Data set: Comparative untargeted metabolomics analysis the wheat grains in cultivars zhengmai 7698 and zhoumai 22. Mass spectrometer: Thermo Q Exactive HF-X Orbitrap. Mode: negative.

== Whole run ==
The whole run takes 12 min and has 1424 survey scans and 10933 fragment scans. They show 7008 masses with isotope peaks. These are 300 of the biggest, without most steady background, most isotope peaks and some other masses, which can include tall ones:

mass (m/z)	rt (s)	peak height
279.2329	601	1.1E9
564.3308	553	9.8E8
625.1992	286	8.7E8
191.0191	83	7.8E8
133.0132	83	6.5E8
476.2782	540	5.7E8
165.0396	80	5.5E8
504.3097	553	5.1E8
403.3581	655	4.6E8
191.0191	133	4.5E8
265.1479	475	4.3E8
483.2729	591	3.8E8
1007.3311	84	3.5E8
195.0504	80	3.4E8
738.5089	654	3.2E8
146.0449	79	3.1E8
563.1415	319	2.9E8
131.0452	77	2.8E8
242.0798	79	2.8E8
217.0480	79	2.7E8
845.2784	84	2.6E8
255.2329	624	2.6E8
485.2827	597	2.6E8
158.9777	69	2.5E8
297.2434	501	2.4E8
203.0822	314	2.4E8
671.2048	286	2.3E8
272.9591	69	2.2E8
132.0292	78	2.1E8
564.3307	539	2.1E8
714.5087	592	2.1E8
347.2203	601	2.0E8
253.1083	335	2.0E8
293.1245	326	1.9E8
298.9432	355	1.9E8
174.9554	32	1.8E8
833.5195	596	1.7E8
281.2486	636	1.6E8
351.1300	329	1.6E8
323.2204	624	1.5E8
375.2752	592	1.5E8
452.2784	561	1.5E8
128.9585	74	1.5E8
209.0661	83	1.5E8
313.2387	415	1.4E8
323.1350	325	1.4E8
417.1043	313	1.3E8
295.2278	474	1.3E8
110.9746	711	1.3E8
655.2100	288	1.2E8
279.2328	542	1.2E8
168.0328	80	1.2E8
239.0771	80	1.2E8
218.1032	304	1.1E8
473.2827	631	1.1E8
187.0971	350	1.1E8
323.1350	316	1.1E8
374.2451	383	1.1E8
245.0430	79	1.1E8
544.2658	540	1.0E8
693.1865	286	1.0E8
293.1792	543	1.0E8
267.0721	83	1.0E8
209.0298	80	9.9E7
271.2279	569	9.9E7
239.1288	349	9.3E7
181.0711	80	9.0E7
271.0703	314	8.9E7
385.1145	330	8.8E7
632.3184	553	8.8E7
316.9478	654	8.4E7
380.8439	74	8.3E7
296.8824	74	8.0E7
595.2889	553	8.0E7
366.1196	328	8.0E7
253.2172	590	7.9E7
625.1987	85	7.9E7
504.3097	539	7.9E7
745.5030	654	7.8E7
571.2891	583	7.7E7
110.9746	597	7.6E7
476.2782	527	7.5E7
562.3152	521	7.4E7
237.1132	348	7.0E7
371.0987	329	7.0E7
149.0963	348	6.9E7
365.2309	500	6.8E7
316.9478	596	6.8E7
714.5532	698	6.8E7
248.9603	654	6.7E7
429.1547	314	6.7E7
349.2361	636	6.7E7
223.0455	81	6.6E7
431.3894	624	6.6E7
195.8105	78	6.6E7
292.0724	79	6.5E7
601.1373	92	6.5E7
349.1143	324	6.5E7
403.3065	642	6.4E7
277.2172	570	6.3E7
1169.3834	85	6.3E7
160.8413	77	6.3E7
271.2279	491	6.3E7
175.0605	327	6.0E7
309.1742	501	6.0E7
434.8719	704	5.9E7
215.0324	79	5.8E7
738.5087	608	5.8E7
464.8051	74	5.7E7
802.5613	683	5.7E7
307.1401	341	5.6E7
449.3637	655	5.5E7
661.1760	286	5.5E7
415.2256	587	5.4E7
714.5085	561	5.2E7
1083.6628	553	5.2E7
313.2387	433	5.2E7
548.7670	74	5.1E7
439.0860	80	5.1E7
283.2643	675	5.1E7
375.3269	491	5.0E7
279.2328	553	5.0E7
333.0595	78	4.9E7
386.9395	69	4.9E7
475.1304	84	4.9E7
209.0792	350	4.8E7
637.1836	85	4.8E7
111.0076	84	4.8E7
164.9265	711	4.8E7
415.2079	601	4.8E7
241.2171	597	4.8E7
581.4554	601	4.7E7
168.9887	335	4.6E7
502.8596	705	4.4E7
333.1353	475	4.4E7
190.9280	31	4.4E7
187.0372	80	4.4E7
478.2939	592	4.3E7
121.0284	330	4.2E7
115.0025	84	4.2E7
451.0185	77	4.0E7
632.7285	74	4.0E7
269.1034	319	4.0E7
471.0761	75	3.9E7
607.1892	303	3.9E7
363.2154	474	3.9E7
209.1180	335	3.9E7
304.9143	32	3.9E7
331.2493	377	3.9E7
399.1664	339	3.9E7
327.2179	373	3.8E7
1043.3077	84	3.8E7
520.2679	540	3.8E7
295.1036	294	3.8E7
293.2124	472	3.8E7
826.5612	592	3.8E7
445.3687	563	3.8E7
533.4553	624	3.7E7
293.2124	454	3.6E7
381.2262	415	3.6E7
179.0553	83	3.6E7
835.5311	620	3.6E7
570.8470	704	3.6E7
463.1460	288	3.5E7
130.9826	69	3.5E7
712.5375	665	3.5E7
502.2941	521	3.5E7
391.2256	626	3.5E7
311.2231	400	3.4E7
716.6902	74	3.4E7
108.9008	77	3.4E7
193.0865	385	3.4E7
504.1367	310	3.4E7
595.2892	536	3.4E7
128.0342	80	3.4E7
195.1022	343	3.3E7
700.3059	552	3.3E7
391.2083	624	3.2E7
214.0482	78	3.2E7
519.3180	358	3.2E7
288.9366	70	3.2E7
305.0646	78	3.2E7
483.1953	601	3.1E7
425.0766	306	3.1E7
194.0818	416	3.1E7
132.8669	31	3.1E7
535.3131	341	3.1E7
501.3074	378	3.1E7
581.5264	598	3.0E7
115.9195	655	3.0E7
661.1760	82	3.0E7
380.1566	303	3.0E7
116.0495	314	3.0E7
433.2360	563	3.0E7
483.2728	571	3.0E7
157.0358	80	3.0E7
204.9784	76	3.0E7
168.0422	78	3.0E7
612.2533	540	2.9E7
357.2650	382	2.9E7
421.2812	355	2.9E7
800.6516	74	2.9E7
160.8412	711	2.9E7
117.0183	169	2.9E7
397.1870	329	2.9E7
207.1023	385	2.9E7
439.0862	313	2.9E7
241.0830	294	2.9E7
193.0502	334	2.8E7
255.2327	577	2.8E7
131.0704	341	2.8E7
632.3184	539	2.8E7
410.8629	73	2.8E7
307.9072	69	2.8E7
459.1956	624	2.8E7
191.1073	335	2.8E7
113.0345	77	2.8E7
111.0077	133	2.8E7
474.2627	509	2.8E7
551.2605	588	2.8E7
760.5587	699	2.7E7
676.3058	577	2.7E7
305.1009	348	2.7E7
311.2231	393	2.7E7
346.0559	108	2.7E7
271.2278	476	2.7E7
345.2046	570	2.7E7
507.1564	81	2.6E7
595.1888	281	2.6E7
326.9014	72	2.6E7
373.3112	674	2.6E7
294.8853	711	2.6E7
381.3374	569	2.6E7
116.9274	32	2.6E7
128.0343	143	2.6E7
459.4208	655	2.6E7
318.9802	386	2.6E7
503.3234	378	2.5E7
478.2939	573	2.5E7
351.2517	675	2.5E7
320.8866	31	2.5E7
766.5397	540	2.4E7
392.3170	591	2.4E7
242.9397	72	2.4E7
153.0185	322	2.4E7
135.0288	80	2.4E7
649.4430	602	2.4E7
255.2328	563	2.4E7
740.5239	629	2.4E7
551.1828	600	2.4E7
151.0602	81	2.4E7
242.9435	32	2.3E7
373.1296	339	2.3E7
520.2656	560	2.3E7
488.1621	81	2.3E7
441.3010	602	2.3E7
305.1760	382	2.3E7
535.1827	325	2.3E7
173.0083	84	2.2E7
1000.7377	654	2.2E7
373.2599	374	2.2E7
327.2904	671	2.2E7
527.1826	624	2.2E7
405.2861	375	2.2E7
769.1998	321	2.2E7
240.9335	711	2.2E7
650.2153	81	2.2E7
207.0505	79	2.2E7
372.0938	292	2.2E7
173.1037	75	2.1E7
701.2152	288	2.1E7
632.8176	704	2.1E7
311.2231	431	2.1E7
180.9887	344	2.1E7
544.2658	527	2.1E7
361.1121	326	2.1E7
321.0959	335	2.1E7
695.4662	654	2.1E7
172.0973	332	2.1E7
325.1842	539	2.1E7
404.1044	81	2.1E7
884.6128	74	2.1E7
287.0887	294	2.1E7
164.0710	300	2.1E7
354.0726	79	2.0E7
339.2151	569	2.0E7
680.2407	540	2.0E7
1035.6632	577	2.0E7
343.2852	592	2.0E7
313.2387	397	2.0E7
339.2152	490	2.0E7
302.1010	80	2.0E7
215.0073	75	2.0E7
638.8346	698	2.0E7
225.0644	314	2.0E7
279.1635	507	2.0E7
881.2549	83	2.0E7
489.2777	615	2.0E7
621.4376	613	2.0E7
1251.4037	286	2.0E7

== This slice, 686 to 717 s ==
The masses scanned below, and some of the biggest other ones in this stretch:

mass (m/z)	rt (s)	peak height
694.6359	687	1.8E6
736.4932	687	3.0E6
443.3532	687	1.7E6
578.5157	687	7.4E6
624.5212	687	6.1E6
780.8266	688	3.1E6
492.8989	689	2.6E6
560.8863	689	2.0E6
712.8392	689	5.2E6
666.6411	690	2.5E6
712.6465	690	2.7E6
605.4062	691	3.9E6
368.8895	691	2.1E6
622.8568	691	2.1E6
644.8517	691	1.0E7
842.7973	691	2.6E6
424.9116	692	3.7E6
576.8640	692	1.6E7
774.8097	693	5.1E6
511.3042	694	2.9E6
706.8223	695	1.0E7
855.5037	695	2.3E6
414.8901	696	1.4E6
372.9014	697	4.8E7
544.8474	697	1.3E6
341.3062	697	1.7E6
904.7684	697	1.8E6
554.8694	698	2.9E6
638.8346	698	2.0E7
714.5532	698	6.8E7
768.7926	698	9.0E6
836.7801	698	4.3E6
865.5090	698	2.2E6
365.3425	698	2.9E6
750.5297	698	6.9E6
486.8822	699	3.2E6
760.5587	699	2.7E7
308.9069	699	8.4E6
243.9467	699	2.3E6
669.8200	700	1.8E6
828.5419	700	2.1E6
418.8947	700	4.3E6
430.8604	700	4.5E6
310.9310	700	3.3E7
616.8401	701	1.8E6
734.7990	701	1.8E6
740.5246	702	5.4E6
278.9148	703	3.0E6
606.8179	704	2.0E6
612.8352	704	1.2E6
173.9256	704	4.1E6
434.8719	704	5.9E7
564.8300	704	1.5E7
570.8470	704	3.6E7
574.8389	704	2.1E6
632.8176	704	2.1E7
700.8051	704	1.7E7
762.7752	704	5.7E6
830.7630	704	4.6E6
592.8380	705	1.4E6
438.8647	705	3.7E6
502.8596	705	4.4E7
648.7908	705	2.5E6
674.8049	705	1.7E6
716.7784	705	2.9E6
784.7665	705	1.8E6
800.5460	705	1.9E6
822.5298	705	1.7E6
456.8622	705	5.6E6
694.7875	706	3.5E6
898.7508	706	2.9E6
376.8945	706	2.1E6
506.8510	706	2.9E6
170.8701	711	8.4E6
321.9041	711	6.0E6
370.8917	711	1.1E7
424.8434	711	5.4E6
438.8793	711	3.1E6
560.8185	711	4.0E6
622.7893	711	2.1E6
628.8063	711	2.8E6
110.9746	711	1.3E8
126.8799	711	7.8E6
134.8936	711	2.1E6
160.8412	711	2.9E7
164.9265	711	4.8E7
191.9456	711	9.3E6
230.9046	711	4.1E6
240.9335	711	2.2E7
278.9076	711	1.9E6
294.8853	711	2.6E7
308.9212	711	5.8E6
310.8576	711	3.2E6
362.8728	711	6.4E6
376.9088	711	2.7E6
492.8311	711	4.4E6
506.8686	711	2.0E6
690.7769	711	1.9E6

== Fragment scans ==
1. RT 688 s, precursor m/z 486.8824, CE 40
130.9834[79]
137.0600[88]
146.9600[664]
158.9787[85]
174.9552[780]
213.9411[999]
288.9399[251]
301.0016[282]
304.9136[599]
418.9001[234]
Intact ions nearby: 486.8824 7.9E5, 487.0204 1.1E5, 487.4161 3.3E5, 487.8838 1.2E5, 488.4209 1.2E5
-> Reads as inorganic or metal-containing ion.

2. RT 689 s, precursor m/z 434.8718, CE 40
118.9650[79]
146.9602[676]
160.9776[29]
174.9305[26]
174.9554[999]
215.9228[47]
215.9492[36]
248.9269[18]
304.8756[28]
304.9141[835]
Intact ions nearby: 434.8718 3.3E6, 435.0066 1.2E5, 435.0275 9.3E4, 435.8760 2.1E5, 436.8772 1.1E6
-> Reads as inorganic or metal-containing ion.

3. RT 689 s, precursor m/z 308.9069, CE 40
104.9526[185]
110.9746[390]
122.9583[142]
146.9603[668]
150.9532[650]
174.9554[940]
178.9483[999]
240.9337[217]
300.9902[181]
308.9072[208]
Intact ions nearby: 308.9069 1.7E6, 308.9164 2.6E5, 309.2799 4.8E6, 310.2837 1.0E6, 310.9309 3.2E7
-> Reads as inorganic or metal-containing ion. The spectrum may be mixed.

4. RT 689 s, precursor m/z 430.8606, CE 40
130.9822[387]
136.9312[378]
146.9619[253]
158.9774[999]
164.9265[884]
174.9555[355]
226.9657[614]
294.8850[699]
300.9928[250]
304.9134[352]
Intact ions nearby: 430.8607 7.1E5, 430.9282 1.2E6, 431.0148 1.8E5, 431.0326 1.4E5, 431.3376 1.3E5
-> Reads as inorganic or metal-containing ion. The spectrum may be mixed.

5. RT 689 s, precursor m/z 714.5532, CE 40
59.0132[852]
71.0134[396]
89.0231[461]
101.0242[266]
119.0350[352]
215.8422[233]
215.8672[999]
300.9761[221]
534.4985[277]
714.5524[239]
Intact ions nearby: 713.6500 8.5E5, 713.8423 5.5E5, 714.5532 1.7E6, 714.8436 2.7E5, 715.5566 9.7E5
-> Tentative composition C40H76NO9-.
Peaks:
  m/z 59.0132 C2H3O2-
  m/z 71.0134 C3H3O2-
  m/z 89.0231 C3H5O3-
  m/z 101.0242 C4H5O3-
  m/z 119.0350 C4H7O4-
  m/z 714.5524 precursor

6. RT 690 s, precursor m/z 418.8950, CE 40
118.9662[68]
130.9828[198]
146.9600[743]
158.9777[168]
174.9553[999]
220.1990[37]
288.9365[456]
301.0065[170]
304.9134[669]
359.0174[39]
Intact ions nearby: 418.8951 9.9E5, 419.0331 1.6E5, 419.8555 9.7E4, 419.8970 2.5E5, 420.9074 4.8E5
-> Reads as inorganic or metal-containing ion.

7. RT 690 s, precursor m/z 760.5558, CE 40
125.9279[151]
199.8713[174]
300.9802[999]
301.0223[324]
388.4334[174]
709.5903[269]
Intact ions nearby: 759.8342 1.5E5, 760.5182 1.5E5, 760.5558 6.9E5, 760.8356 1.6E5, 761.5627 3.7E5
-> Elutes with scan 5, and together they fit one molecule, C40H77NO9, as [M-H]- there and [M+HCOO]- here. The ion is then C41H78NO11-.

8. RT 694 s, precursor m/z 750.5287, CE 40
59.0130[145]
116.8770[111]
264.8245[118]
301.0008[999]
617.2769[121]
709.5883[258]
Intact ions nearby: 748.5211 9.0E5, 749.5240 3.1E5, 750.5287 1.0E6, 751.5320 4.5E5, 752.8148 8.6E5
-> Appears at about the same time as scan 5, and together they fit one molecule, C40H77NO9, as [M-H]- there and [M+Cl]- here. Going by this scan only: Tentative composition C39H77NO10P-.

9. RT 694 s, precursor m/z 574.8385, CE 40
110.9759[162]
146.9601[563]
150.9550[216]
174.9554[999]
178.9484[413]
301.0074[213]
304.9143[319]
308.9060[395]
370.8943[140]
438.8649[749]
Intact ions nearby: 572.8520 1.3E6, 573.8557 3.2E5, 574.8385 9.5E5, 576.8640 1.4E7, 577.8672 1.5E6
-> Reads as inorganic or metal-containing ion.

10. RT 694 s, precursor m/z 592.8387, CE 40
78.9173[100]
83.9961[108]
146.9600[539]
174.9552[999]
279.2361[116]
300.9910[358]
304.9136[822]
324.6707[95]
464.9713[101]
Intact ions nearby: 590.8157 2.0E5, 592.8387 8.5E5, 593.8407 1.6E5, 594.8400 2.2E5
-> Reads as inorganic or metal-containing ion.

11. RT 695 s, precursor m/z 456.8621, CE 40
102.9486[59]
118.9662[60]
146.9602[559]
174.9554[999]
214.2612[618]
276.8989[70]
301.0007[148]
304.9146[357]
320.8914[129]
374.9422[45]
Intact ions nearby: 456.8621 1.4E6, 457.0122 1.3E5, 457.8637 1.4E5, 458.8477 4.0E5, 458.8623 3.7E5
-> Reads as inorganic or metal-containing ion.

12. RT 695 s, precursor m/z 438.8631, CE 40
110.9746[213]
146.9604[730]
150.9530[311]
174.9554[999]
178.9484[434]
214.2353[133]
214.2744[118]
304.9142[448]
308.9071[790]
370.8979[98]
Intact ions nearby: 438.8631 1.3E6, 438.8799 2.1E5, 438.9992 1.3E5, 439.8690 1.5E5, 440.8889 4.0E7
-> Reads as inorganic or metal-containing ion.

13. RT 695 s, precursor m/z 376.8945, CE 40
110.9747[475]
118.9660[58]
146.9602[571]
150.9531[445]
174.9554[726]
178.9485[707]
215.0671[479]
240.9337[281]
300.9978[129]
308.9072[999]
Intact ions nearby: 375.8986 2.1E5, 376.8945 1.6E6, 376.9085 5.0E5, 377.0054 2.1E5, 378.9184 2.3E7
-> Reads as inorganic or metal-containing ion.

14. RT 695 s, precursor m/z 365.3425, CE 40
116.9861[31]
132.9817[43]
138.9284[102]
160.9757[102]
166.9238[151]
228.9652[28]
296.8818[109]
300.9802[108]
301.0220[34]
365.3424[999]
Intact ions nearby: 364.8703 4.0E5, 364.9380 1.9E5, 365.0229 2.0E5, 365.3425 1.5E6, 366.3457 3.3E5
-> Tentative composition C24H45O2-.

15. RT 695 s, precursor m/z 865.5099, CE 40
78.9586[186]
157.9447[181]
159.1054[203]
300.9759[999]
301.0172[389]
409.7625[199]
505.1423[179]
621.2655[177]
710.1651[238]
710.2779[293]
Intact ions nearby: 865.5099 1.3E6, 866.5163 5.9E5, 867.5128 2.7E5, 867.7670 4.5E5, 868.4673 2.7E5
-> Tentative composition C43H78O15P-. This ion alone may not settle the call. Some main peaks are unassigned, so the spectrum may be mixed.

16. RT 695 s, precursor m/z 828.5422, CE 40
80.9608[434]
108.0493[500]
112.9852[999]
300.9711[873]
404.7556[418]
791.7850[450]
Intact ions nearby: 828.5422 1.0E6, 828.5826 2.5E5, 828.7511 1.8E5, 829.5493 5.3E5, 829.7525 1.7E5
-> Tentative composition C42H77F3NO11-. This ion alone may not settle the call.

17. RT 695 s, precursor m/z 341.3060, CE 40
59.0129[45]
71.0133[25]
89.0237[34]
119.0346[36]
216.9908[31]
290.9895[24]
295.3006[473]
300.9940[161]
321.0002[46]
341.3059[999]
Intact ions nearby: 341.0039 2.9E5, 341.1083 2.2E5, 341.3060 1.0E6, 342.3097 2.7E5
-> Tentative composition C21H41O3-.

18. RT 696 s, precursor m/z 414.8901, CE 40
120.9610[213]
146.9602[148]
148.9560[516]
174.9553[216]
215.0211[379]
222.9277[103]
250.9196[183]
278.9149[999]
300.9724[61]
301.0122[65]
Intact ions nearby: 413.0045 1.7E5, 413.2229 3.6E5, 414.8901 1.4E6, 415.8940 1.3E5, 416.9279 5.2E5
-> Reads as inorganic or metal-containing ion.

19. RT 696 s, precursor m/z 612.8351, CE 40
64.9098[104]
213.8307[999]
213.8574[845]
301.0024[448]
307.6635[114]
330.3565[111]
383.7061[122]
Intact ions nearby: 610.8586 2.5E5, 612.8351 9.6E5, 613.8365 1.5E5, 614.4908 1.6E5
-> Reads as inorganic or metal-containing ion.

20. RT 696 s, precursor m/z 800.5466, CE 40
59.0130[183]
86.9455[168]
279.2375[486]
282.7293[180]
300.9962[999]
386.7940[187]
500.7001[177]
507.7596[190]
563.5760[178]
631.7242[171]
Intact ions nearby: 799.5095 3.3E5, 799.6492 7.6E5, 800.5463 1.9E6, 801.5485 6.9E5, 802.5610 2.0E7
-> Tentative composition C43H79NO10P-. This scan alone may not settle the call. Some main peaks are unassigned, so the spectrum may be mixed.

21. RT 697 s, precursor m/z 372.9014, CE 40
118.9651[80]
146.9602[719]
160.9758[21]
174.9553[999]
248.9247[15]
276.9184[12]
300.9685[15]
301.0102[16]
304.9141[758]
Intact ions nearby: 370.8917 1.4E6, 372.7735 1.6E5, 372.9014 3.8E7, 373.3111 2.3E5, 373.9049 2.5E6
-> Reads as inorganic or metal-containing ion.

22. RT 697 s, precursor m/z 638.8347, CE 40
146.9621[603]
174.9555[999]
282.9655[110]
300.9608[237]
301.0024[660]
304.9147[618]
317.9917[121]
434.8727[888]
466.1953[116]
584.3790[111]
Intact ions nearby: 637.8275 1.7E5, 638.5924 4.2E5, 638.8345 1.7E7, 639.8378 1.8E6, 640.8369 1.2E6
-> Reads as inorganic or metal-containing ion.

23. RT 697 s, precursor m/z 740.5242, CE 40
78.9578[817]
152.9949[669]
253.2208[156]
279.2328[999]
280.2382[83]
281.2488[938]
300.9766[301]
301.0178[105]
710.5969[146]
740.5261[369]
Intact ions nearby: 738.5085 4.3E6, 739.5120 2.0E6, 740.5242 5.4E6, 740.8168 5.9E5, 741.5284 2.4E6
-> Composition C41H75NO8P-; not identified further.

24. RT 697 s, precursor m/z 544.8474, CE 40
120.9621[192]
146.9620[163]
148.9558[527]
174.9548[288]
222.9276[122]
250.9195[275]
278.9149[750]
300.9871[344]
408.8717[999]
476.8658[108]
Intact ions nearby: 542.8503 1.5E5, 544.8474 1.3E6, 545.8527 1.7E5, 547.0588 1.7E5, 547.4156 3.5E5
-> Reads as inorganic or metal-containing ion.

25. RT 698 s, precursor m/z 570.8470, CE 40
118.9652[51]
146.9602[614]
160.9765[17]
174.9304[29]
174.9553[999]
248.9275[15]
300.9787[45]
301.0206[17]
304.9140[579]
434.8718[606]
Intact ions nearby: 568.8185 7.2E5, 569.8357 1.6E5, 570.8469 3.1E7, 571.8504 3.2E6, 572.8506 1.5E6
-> Reads as inorganic or metal-containing ion.

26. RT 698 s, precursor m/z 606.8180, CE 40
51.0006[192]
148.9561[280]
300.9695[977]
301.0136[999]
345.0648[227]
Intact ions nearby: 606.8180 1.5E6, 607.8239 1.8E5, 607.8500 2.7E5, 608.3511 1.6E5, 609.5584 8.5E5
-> Reads as inorganic or metal-containing ion. This scan alone may not settle the call.

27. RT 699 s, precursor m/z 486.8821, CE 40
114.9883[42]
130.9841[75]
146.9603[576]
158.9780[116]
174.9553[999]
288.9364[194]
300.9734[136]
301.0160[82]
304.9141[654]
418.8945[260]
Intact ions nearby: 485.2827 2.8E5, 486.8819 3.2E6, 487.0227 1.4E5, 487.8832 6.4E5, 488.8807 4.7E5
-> Reads as inorganic or metal-containing ion.

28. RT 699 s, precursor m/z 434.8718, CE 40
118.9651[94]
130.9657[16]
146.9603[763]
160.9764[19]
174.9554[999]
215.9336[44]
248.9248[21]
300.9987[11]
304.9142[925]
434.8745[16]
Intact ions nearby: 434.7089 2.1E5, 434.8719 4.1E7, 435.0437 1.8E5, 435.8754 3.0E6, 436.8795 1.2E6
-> Reads as inorganic or metal-containing ion.

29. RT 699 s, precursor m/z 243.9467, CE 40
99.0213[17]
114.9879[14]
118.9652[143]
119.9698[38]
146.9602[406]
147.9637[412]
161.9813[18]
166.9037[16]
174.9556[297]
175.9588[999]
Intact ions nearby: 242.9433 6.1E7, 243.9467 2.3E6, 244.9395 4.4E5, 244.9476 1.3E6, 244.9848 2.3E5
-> Reads as inorganic or metal-containing ion.

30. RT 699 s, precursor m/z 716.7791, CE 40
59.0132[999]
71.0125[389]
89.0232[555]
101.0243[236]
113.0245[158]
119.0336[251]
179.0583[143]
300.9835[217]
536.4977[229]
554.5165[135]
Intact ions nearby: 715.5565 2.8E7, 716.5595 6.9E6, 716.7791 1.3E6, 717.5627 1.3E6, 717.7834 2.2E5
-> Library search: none. No formula scored well. The spectrum may be mixed.

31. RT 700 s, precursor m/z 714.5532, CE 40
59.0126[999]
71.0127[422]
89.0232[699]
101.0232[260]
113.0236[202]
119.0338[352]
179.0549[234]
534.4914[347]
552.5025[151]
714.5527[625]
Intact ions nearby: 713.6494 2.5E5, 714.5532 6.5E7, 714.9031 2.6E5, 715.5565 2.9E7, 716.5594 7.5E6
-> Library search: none. No formula scored well.

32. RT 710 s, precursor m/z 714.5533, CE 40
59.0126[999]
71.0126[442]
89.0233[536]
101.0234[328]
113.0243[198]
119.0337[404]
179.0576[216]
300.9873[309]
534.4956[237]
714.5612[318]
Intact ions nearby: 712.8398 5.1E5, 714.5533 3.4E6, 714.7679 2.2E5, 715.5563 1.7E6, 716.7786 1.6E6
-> Tentative composition C40H76NO9-. This scan alone may not settle the call.
Peaks:
  m/z 59.0126 C2H3O2-
  m/z 71.0126 C3H3O2-
  m/z 89.0233 C3H5O3-
  m/z 101.0234 C4H5O3-
  m/z 113.0243 C5H5O3-
  m/z 119.0337 C4H7O4-
  m/z 179.0576 C9H9NO3-•

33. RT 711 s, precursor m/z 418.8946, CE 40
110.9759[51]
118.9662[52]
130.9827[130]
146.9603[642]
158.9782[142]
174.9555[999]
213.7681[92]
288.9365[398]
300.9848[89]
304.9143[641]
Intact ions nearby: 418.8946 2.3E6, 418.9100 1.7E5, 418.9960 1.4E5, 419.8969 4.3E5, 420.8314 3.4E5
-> Reads as inorganic or metal-containing ion.

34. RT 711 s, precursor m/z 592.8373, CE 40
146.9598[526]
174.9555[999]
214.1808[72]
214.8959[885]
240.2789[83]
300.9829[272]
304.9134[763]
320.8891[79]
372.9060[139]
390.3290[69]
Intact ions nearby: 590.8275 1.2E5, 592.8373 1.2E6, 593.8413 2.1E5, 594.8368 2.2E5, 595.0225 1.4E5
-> Reads as inorganic or metal-containing ion.

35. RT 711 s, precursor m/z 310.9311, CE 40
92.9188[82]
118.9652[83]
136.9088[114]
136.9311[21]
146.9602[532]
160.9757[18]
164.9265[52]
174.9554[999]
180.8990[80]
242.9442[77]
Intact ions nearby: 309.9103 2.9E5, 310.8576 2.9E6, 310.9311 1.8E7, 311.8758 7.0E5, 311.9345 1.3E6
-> Reads as inorganic or metal-containing ion.

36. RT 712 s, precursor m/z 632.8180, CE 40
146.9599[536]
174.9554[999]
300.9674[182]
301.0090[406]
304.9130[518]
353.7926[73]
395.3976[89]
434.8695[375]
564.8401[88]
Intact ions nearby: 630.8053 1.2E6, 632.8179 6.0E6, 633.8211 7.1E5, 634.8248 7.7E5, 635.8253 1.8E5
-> Reads as inorganic or metal-containing ion.

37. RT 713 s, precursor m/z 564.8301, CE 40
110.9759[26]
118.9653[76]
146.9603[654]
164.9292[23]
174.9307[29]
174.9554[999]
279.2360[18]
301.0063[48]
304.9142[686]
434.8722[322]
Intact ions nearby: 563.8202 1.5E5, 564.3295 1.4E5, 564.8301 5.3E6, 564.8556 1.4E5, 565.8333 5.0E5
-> Reads as inorganic or metal-containing ion.

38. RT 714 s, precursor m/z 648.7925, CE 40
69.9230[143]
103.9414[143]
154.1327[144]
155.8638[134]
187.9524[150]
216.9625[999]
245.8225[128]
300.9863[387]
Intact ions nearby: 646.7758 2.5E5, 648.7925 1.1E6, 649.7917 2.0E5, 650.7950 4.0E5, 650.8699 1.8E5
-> Reads as inorganic or metal-containing ion.

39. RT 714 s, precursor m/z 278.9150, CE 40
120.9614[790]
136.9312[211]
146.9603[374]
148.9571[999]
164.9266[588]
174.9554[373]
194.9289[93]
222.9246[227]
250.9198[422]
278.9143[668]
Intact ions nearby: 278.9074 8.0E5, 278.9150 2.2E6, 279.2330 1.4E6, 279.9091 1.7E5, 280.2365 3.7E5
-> Reads as inorganic or metal-containing ion. The spectrum may be mixed.

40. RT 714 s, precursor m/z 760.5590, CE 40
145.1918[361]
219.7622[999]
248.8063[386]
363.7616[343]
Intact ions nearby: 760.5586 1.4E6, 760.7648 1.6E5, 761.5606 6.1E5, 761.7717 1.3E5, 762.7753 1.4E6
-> This mass peaks at the same time as that of scan 5, and the two masses fit one molecule, C40H77NO9, as [M-H]- there and [M+HCOO]- here. That would make the ion C41H78NO11-.

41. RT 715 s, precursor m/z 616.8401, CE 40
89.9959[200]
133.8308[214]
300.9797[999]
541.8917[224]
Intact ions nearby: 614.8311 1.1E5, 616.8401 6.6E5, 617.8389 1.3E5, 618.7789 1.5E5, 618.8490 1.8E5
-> Reads as inorganic or metal-containing ion.

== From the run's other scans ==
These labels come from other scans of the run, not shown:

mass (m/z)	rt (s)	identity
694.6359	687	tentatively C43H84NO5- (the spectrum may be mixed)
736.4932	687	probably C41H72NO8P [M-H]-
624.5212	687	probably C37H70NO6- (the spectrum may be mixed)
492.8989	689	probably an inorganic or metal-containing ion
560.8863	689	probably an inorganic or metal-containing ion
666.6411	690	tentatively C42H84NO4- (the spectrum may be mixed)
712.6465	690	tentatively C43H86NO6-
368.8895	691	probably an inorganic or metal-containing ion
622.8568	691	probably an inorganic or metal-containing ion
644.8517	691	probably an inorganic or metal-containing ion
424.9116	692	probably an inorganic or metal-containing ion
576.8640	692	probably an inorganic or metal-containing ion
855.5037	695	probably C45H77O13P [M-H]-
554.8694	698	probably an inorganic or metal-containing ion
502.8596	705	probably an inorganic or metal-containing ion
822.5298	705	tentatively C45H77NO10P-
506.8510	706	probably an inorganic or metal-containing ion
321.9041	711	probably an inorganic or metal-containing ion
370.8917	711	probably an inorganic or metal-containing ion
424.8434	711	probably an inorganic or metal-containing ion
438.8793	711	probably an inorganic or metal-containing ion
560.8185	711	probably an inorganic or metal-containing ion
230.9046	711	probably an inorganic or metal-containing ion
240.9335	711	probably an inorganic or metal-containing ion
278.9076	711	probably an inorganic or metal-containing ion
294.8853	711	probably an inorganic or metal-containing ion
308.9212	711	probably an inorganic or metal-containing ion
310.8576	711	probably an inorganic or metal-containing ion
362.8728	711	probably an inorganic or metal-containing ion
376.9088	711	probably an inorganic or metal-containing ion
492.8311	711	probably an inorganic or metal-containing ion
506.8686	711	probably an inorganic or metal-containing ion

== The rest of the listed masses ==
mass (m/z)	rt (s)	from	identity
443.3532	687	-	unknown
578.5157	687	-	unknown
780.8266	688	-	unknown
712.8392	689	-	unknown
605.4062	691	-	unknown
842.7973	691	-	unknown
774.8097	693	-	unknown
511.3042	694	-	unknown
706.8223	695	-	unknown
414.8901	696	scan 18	probably an inorganic or metal-containing ion
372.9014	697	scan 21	probably an inorganic or metal-containing ion
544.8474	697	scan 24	probably an inorganic or metal-containing ion
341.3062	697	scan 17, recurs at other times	tentatively C21H41O3- (perhaps background, or a peak's tail)
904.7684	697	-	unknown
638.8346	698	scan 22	probably an inorganic or metal-containing ion
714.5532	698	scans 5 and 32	tentatively C40H76NO9-, which with 760.5587 fits [M-H]- of C40H77NO9
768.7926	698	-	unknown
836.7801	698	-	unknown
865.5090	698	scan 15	tentatively C43H78O15P- (the spectrum may be mixed)
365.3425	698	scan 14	tentatively C24H45O2-
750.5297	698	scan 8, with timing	tentatively C39H77NO10P-, though it may just be [M+Cl]- of the molecule that gives 714.5532 (tentatively C40H77NO9)
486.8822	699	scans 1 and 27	probably an inorganic or metal-containing ion
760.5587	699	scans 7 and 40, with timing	probably [M+HCOO]- of the molecule that gives 714.5532 (tentatively C40H77NO9)
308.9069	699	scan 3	probably an inorganic or metal-containing ion
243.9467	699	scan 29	probably an inorganic or metal-containing ion
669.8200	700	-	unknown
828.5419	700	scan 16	tentatively C42H77F3NO11-
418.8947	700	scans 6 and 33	probably an inorganic or metal-containing ion
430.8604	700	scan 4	probably an inorganic or metal-containing ion
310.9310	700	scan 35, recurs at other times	probably an inorganic or metal-containing ion (perhaps background, or a peak's tail)
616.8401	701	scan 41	probably an inorganic or metal-containing ion
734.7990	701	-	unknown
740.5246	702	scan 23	probably C41H75NO8P-
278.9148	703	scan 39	probably an inorganic or metal-containing ion
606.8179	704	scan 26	probably an inorganic or metal-containing ion
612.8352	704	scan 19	probably an inorganic or metal-containing ion
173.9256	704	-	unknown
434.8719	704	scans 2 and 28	probably an inorganic or metal-containing ion
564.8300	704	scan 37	probably an inorganic or metal-containing ion
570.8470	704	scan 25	probably an inorganic or metal-containing ion
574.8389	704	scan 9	probably an inorganic or metal-containing ion
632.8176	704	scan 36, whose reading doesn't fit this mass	unknown
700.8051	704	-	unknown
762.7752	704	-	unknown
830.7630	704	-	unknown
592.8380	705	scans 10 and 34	probably an inorganic or metal-containing ion
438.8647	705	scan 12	probably an inorganic or metal-containing ion
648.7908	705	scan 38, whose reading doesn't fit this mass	unknown
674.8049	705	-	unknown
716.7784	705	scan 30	unknown
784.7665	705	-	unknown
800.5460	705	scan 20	tentatively C43H79NO10P- (the spectrum may be mixed)
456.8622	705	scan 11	probably an inorganic or metal-containing ion
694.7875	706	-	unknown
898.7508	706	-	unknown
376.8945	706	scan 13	probably an inorganic or metal-containing ion
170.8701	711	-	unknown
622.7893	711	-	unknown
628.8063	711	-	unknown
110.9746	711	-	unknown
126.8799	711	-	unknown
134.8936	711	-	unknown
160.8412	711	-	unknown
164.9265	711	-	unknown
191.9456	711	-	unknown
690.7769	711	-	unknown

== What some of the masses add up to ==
- At 698 s, 2 masses probably come from one molecule, C40H77NO9: 714.5532 [M-H]- and 760.5587 [M+HCOO]-.